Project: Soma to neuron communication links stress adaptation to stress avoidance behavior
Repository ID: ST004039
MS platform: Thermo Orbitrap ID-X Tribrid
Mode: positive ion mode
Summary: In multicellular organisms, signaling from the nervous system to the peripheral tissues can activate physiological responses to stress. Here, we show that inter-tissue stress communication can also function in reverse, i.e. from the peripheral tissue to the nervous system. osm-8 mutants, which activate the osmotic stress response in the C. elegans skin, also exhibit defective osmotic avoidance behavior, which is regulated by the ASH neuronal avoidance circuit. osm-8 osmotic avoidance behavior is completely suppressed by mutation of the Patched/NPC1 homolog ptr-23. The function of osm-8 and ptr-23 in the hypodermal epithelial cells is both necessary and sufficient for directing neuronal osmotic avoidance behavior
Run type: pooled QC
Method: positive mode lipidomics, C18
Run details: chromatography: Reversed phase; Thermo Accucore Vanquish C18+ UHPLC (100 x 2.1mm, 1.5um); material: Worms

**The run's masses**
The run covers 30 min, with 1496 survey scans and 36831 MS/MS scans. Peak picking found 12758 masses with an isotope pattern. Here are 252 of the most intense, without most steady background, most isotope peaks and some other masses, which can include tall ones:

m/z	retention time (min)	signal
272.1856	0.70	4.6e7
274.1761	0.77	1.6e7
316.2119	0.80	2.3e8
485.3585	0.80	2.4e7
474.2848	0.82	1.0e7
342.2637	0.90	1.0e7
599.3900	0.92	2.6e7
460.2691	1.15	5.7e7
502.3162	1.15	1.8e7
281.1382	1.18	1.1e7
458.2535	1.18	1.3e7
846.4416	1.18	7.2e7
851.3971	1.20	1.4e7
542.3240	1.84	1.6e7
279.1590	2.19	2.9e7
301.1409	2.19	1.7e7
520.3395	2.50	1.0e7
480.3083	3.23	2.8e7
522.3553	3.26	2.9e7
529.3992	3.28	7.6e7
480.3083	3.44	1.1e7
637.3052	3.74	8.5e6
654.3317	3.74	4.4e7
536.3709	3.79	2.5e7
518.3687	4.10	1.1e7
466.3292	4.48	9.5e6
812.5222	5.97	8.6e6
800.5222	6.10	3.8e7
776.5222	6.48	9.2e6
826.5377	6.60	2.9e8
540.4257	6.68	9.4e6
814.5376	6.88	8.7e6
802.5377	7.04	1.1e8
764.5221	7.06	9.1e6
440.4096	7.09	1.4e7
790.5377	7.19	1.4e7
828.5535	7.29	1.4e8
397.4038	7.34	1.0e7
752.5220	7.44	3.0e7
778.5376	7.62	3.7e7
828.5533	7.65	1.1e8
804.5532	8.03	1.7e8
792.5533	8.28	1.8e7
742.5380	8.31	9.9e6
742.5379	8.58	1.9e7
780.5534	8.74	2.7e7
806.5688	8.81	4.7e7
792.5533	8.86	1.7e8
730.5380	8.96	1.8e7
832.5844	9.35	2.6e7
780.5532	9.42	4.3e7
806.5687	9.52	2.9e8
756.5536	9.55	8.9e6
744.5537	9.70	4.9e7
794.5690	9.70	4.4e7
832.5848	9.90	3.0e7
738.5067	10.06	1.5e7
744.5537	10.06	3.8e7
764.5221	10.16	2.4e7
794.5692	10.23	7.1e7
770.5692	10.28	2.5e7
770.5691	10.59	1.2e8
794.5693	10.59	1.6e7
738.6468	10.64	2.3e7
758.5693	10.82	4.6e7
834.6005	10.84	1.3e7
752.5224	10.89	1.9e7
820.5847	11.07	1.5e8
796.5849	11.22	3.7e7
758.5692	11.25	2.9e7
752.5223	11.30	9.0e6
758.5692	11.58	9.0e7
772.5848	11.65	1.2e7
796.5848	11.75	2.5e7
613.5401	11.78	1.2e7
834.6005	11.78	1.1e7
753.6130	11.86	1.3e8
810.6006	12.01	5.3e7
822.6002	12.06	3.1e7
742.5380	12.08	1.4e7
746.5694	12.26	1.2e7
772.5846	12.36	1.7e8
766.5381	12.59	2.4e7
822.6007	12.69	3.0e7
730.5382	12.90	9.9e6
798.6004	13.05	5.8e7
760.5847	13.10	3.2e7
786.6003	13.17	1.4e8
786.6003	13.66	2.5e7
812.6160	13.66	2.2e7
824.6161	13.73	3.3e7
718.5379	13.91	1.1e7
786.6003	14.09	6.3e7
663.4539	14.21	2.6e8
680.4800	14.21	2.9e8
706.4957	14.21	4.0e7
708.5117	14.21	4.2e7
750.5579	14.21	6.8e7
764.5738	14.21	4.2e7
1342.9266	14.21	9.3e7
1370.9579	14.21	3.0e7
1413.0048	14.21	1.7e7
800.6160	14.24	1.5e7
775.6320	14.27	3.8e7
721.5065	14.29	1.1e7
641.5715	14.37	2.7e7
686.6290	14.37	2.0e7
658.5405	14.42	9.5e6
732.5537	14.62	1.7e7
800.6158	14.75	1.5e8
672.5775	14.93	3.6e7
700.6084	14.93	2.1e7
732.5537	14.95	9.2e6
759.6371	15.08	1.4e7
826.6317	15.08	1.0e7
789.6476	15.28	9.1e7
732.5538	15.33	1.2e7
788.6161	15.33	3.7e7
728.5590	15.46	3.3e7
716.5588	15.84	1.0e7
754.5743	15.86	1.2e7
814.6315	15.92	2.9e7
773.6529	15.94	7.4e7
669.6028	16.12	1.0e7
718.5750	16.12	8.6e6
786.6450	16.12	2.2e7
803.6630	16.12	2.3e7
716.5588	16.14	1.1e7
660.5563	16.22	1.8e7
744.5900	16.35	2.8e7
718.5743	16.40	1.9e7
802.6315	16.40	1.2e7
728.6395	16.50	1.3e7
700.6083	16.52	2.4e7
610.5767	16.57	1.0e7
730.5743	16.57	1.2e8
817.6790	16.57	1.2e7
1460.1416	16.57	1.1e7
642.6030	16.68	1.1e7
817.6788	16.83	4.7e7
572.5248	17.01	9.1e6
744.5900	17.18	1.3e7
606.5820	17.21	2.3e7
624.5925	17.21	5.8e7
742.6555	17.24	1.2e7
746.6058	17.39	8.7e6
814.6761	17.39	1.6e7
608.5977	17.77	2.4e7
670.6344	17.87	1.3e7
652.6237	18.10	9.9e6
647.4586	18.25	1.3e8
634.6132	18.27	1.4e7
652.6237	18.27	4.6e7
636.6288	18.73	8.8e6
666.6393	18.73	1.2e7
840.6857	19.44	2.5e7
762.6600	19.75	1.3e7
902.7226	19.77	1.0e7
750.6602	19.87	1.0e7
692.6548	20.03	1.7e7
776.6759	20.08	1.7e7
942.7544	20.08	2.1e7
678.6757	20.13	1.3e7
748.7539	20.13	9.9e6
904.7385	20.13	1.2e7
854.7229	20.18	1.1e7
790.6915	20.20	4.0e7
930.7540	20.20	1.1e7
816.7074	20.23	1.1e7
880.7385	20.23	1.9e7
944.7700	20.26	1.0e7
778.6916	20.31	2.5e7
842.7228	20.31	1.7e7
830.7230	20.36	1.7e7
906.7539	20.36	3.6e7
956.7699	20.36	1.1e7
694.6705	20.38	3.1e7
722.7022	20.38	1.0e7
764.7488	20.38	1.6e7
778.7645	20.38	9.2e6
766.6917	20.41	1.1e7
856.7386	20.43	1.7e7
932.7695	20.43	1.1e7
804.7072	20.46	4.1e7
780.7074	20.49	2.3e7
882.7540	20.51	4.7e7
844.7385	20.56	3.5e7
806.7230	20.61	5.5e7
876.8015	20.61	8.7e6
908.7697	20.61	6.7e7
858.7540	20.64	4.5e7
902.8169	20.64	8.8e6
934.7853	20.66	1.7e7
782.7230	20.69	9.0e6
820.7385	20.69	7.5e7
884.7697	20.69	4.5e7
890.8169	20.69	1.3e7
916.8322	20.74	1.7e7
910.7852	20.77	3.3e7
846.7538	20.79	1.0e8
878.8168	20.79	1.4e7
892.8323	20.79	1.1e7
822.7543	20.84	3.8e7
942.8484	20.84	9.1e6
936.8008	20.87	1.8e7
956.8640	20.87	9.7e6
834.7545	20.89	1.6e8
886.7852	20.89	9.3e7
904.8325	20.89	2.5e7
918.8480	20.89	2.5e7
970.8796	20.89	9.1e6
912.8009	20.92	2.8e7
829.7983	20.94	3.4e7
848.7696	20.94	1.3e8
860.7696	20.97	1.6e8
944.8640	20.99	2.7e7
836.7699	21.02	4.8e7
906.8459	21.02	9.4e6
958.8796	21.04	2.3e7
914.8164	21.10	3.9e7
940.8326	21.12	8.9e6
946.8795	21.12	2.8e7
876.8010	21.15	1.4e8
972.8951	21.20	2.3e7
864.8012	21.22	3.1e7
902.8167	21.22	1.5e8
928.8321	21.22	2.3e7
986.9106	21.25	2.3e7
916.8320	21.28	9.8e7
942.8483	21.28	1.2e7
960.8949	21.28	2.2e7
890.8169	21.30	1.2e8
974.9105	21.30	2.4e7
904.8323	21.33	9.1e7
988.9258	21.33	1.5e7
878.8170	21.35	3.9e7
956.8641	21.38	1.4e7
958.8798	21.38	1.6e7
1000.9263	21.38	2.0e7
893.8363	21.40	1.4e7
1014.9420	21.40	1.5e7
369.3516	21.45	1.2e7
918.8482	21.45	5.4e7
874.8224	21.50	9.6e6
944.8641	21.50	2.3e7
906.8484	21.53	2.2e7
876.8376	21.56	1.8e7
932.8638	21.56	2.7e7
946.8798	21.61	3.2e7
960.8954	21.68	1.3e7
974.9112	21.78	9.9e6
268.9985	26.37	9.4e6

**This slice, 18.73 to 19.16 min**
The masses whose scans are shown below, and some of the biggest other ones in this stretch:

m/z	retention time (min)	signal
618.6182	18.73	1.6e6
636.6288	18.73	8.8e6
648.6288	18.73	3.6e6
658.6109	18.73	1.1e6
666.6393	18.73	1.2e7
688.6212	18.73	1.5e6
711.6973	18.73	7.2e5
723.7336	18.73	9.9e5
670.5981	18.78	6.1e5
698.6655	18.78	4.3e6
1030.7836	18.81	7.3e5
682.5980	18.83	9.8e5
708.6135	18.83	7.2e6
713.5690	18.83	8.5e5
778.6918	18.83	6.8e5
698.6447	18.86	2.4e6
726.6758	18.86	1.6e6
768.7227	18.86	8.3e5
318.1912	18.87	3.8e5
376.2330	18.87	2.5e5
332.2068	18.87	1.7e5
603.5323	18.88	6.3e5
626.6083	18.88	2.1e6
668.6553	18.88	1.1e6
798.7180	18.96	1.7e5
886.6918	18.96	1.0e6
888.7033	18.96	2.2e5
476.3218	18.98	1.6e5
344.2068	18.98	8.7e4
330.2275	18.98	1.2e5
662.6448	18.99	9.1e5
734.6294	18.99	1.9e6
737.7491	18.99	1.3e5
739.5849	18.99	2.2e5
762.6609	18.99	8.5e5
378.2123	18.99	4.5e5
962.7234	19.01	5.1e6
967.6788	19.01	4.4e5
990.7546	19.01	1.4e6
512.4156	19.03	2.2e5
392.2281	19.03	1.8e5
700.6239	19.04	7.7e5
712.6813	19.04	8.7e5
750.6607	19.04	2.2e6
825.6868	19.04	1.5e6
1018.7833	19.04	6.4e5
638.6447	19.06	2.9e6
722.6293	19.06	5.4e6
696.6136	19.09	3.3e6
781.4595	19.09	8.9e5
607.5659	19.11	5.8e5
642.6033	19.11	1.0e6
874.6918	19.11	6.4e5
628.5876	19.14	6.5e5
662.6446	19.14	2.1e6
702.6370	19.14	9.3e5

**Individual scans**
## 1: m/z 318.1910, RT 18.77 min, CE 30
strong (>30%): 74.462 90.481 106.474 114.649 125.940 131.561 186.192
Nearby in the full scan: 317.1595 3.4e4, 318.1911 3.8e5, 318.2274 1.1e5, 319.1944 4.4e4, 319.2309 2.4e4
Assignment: Tentative composition C15H28NO6+. A better scan would help confirm this. Much of the strong signal is not assigned to this ion.

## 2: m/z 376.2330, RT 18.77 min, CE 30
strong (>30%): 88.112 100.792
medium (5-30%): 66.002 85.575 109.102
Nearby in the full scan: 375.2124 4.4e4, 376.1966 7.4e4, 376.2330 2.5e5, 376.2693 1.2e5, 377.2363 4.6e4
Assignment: Tentative composition C18H34NO7+. A better scan would help confirm this.
Assigned peaks:
  88.112: C5H14N+
  109.102: C8H13+

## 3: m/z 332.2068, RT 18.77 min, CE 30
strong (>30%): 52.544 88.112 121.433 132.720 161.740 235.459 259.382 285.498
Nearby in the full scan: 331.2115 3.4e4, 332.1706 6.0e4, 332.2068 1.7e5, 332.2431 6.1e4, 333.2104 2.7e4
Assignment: Ion formula C16H30NO6+; adduct and structure open. Another ion of the same compound would help confirm this. Much of the strong signal is not assigned to this ion.

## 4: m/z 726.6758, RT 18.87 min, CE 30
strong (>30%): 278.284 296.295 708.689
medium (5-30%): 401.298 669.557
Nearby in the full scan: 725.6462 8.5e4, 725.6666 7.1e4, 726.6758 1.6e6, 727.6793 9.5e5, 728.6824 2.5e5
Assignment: Tentative composition C48H88NO3+.
Assigned peaks:
  278.284: C19H36N+
  296.295: C19H38NO+

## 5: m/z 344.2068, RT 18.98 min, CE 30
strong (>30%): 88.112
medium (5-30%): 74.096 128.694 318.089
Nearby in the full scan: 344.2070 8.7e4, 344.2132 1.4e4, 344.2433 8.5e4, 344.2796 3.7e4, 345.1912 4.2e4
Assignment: Tentative composition C17H30NO6+. Another ion of the same compound would help confirm this. The spectrum may be mixed.
Assigned peaks:
  74.096: C4H12N+
  88.112: C5H14N+

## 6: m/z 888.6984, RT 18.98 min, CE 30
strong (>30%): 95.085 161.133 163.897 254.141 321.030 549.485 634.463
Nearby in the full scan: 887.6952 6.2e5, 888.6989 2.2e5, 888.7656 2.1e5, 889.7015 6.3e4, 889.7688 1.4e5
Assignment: Tentative composition C57H92NO6+. The selected precursor is its M+2 isotope peak.

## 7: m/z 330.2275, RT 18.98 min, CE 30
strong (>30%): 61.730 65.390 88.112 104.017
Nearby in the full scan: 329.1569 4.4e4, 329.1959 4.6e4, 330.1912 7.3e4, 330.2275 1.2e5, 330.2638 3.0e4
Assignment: Ion formula C17H32NO5+; adduct and structure open. A better scan would help confirm this. Much of the strong signal is not assigned to this ion. The spectrum may be mixed.

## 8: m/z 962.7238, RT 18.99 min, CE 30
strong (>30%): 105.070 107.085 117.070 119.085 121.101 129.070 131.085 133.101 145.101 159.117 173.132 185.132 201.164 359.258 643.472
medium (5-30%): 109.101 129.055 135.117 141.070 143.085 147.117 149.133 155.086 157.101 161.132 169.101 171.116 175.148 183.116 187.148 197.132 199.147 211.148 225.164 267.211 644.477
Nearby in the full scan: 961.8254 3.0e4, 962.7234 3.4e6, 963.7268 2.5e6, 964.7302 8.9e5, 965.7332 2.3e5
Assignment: [M+NH4]+ of TG 60:15, C63H92O6; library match, given at the level the spectrum supports. Sum composition; the individual chains are not resolved.
Assigned peaks:
  105.070: C8H9+
  107.085: C8H11+
  109.101: C8H13+
  117.070: C9H9+
  119.085: C9H11+
  121.101: C9H13+
  129.055: C6H9O3+
  129.070: C10H9+
  131.085: C10H11+
  133.101: C10H13+
  135.117: C10H15+
  141.070: C11H9+
  143.085: C11H11+
  145.101: C11H13+
  147.117: C11H15+
  149.133: C11H17+
  155.086: C12H11+
  157.101: C12H13+
  159.117: C12H15+
  161.132: C12H17+
  169.101: C13H13+
  171.116: C13H15+
  173.132: C13H17+
  175.148: C13H19+
  183.116: C14H15+
  185.132: C14H17+
  187.148: C14H19+
  197.132: C15H17+
  199.147: C15H19+
  201.164: C15H21+
  211.148: C16H19+
  225.164: C17H21+
  267.211: C20H27+
  359.258: C23H35O3+
  643.472: C43H63O4+

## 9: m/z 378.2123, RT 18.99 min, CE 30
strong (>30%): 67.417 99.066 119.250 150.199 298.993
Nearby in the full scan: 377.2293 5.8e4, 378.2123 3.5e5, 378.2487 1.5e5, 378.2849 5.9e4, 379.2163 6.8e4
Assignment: Ion formula C17H32NO8+; adduct and structure open. A better scan would help confirm this. Much of the strong signal is not assigned to this ion.

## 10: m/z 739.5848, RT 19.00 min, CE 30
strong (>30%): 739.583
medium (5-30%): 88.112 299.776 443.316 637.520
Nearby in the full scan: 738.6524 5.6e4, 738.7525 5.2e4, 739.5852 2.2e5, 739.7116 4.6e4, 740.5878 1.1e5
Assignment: Ion formula C45H80NaO6+; adduct and structure open. Another ion of the same compound would help confirm this.

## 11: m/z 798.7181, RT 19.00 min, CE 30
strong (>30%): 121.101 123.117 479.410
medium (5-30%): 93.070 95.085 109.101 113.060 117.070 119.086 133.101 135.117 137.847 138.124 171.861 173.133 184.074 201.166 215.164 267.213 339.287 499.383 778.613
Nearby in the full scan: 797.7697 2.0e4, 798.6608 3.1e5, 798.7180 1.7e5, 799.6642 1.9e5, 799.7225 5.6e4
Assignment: Tentative composition C48H96NO7+. Another ion of the same compound would help confirm this. The spectrum may be mixed.
Assigned peaks:
  93.070: C7H9+
  95.085: C7H11+
  109.101: C8H13+
  113.060: C6H9O2+
  117.070: C9H9+
  119.086: C9H11+
  121.101: C9H13+
  123.117: C9H15+
  133.101: C10H13+
  135.117: C10H15+
  215.164: C12H23O3+

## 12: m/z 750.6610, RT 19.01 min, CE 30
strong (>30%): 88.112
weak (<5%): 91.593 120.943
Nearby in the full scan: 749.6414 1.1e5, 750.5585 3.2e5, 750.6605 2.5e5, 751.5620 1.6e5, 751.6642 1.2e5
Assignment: Tentative composition C46H88NO6+. A better scan would help confirm this. The spectrum may be mixed.

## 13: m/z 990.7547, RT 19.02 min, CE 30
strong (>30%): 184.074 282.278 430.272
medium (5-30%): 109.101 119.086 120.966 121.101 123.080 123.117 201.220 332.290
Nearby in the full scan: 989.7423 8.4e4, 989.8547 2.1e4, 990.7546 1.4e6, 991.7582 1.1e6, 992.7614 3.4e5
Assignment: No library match. No confident formula. By mass alone: 123.080 C8H11O+, 119.086 C9H11+, 109.101 C8H13+.

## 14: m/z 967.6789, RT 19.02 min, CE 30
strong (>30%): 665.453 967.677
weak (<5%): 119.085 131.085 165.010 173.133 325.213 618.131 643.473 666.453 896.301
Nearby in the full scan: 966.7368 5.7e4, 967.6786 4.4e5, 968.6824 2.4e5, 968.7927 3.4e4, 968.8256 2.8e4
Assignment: Elutes with scan 8, and together they fit one molecule, C63H92O6, as [M+NH4]+ there and [M+Na]+ here. The ion is then C63H92NaO6+.
Assigned peaks:
  119.085: C9H11+
  131.085: C10H11+
  173.133: C13H17+
  325.213: C20H30NaO2+
  643.473: C43H63O4+
  967.677: precursor

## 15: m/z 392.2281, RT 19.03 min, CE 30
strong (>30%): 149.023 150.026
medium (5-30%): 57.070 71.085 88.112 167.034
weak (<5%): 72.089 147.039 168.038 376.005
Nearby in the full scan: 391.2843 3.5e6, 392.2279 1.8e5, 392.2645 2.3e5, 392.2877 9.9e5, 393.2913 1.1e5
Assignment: Tentative composition C18H34NO8+. This spectrum alone may not be enough to confirm it. The spectrum may be mixed.
Assigned peaks:
  57.070: C4H9+
  71.085: C5H11+
  149.023: C8H5O3+
  167.034: C8H7O4+

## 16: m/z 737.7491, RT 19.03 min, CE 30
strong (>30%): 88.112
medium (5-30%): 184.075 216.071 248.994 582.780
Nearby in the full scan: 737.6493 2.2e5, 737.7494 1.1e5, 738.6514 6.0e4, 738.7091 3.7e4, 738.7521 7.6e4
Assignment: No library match. Ranked ion formulas (unconfirmed): C47H97N2O3+, score 0.39. By mass alone: 88.112 C5H14N+. The spectrum may be mixed.

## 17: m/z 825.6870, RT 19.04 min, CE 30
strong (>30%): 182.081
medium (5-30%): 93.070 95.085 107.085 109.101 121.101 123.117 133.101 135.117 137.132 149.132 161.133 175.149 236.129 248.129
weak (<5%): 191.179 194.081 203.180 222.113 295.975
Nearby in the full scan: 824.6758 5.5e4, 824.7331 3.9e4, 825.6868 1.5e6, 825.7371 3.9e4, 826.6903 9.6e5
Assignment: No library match. No confident formula. By mass alone: 149.132 C11H17+, 137.132 C10H17+, 133.101 C10H13+, 123.117 C9H15+, 121.101 C9H13+, 109.101 C8H13+, 107.085 C8H11+, 95.085 C7H11+, 93.070 C7H9+.

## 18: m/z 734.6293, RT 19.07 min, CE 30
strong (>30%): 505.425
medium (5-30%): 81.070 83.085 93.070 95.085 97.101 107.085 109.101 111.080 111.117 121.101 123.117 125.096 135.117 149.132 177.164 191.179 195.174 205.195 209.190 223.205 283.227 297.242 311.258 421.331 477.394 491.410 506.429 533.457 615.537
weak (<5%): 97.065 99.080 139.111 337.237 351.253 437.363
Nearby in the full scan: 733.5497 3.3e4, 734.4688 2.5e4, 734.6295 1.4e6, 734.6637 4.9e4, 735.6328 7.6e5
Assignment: Lipid: TG 42:3 (C45H80O6, [M+NH4]+). Only the total of carbons and double bonds is known.
Assigned peaks:
  81.070: C6H9+
  83.085: C6H11+
  93.070: C7H9+
  95.085: C7H11+
  97.101: C7H13+
  107.085: C8H11+
  109.101: C8H13+
  111.080: C7H11O+
  111.117: C8H15+
  121.101: C9H13+
  123.117: C9H15+
  125.096: C8H13O+
  135.117: C10H15+
  149.132: C11H17+
  177.164: C13H21+
  191.179: C14H23+
  195.174: C13H23O+
  205.195: C15H25+
  209.190: C14H25O+
  223.205: C15H27O+
  283.227: C17H31O3+
  297.242: C18H33O3+
  311.258: C19H35O3+
  337.237: C20H33O4+
  421.331: C26H45O4+
  437.363: C27H49O4+
  477.394: C30H53O4+
  491.410: C31H55O4+
  505.425: C32H57O4+
  533.457: C34H61O4+

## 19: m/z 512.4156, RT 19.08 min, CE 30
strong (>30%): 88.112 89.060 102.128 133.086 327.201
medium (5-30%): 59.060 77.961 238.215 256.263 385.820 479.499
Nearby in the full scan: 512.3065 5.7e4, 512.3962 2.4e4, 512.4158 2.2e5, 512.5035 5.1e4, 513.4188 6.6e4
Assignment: Tentative composition C26H58NO8+.
Assigned peaks:
  89.060: C4H9O2+
  133.086: C6H13O3+
  256.263: C16H34NO+
  327.201: C14H31O8+ (loss of C12H27N)

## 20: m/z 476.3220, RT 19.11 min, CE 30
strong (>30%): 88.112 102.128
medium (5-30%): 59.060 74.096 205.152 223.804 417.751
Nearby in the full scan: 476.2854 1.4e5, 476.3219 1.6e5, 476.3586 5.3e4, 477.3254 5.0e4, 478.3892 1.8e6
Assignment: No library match. No confident formula. By mass alone: 102.128 C6H16N+, 88.112 C5H14N+, 74.096 C4H12N+, 59.060 C2H7N2+. The spectrum may be mixed.

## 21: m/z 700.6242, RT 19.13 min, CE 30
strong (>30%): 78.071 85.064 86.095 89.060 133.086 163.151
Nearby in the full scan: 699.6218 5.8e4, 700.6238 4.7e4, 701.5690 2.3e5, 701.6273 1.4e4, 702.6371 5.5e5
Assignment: Tentative composition C45H82NO4+. A better scan would help confirm this.
Assigned peaks:
  85.064: C5H9O+

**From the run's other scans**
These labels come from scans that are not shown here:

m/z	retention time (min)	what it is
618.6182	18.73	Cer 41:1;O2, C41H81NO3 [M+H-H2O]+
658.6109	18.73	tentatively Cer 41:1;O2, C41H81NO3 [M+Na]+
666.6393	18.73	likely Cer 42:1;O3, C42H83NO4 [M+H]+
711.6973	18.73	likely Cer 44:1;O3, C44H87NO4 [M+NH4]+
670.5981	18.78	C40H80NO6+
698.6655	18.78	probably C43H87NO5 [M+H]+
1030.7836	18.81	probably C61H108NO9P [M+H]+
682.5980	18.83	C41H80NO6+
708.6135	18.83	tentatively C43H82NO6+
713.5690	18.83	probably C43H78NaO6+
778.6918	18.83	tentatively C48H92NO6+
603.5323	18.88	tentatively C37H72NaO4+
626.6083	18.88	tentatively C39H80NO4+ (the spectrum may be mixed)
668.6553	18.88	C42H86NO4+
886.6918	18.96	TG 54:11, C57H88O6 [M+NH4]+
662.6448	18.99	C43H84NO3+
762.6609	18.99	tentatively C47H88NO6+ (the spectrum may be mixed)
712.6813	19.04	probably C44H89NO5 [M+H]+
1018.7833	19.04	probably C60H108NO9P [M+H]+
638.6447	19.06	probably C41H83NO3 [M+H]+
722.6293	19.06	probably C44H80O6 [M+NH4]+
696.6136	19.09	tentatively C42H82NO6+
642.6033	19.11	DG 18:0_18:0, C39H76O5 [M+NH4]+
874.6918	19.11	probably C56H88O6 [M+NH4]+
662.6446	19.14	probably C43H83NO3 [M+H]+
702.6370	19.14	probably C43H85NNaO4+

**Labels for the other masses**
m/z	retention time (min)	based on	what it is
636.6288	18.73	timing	probably [M+H]+ of the molecule that gives 618.6182 (Cer 41:1;O2)
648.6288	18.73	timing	probably [M+H-H2O]+ of the molecule that gives 666.6393 (likely Cer 42:1;O3)
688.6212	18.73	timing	probably [M+Na]+ of the molecule that gives 666.6393 (likely Cer 42:1;O3)
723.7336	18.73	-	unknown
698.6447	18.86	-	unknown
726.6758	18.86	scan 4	tentatively C48H88NO3+
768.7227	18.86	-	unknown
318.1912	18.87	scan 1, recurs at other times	tentatively C15H28NO6+ (the spectrum may be mixed) (perhaps background, or a peak's tail)
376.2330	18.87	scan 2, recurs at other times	tentatively C18H34NO7+ (perhaps background, or a peak's tail)
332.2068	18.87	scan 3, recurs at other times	probably C16H30NO6+ (the spectrum may be mixed) (perhaps background, or a peak's tail)
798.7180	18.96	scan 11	tentatively C48H96NO7+ (the spectrum may be mixed)
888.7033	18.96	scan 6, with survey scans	probably an isotope peak of 886.6918
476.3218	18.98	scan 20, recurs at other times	unknown (perhaps background, or a peak's tail)
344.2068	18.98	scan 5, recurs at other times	tentatively C17H30NO6+ (the spectrum may be mixed) (perhaps background, or a peak's tail)
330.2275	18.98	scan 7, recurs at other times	probably C17H32NO5+ (the spectrum may be mixed) (perhaps background, or a peak's tail)
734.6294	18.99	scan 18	TG 42:3, C45H80O6 [M+NH4]+
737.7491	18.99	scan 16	unknown
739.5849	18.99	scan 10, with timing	probably [M+Na]+ of the molecule that gives 734.6294 (TG 42:3)
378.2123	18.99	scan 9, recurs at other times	probably C17H32NO8+ (the spectrum may be mixed) (perhaps background, or a peak's tail)
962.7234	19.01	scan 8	putatively TG 60:15, C63H92O6 [M+NH4]+
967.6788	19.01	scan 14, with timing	probably [M+Na]+ of the molecule that gives 962.7234 (putatively TG 60:15)
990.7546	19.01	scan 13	unknown
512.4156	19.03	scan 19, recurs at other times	tentatively C26H58NO8+ (perhaps background, or a peak's tail)
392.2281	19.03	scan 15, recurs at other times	tentatively C18H34NO8+ (the spectrum may be mixed) (perhaps background, or a peak's tail)
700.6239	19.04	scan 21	tentatively C45H82NO4+
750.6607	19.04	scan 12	tentatively C46H88NO6+ (the spectrum may be mixed)
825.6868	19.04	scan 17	unknown
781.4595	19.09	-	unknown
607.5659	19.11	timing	probably [M+H-H2O]+ of the molecule that gives 642.6033 (DG 18:0_18:0)
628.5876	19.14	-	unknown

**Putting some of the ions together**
- At 18.73 min, 3 masses probably come from one molecule, likely Cer 42:1;O3 (C42H83NO4): 666.6393 [M+H]+, 688.6212 [M+Na]+ and 648.6288 [M+H-H2O]+.
- At 18.73 min, 2 masses probably come from one molecule, Cer 41:1;O2 (C41H81NO3): 618.6182 [M+H-H2O]+ and 636.6288 [M+H]+.
- At 18.99 min, 2 masses probably come from one molecule, TG 42:3 (C45H80O6): 734.6294 [M+NH4]+ and 739.5849 [M+Na]+.
- At 19.01 min, 2 masses probably come from one molecule, putatively TG 60:15 (C63H92O6): 962.7234 [M+NH4]+ and 967.6788 [M+Na]+.
- At 19.11 min, 2 masses probably come from one molecule, DG 18:0_18:0 (C39H76O5): 642.6033 [M+NH4]+ and 607.5659 [M+H-H2O]+.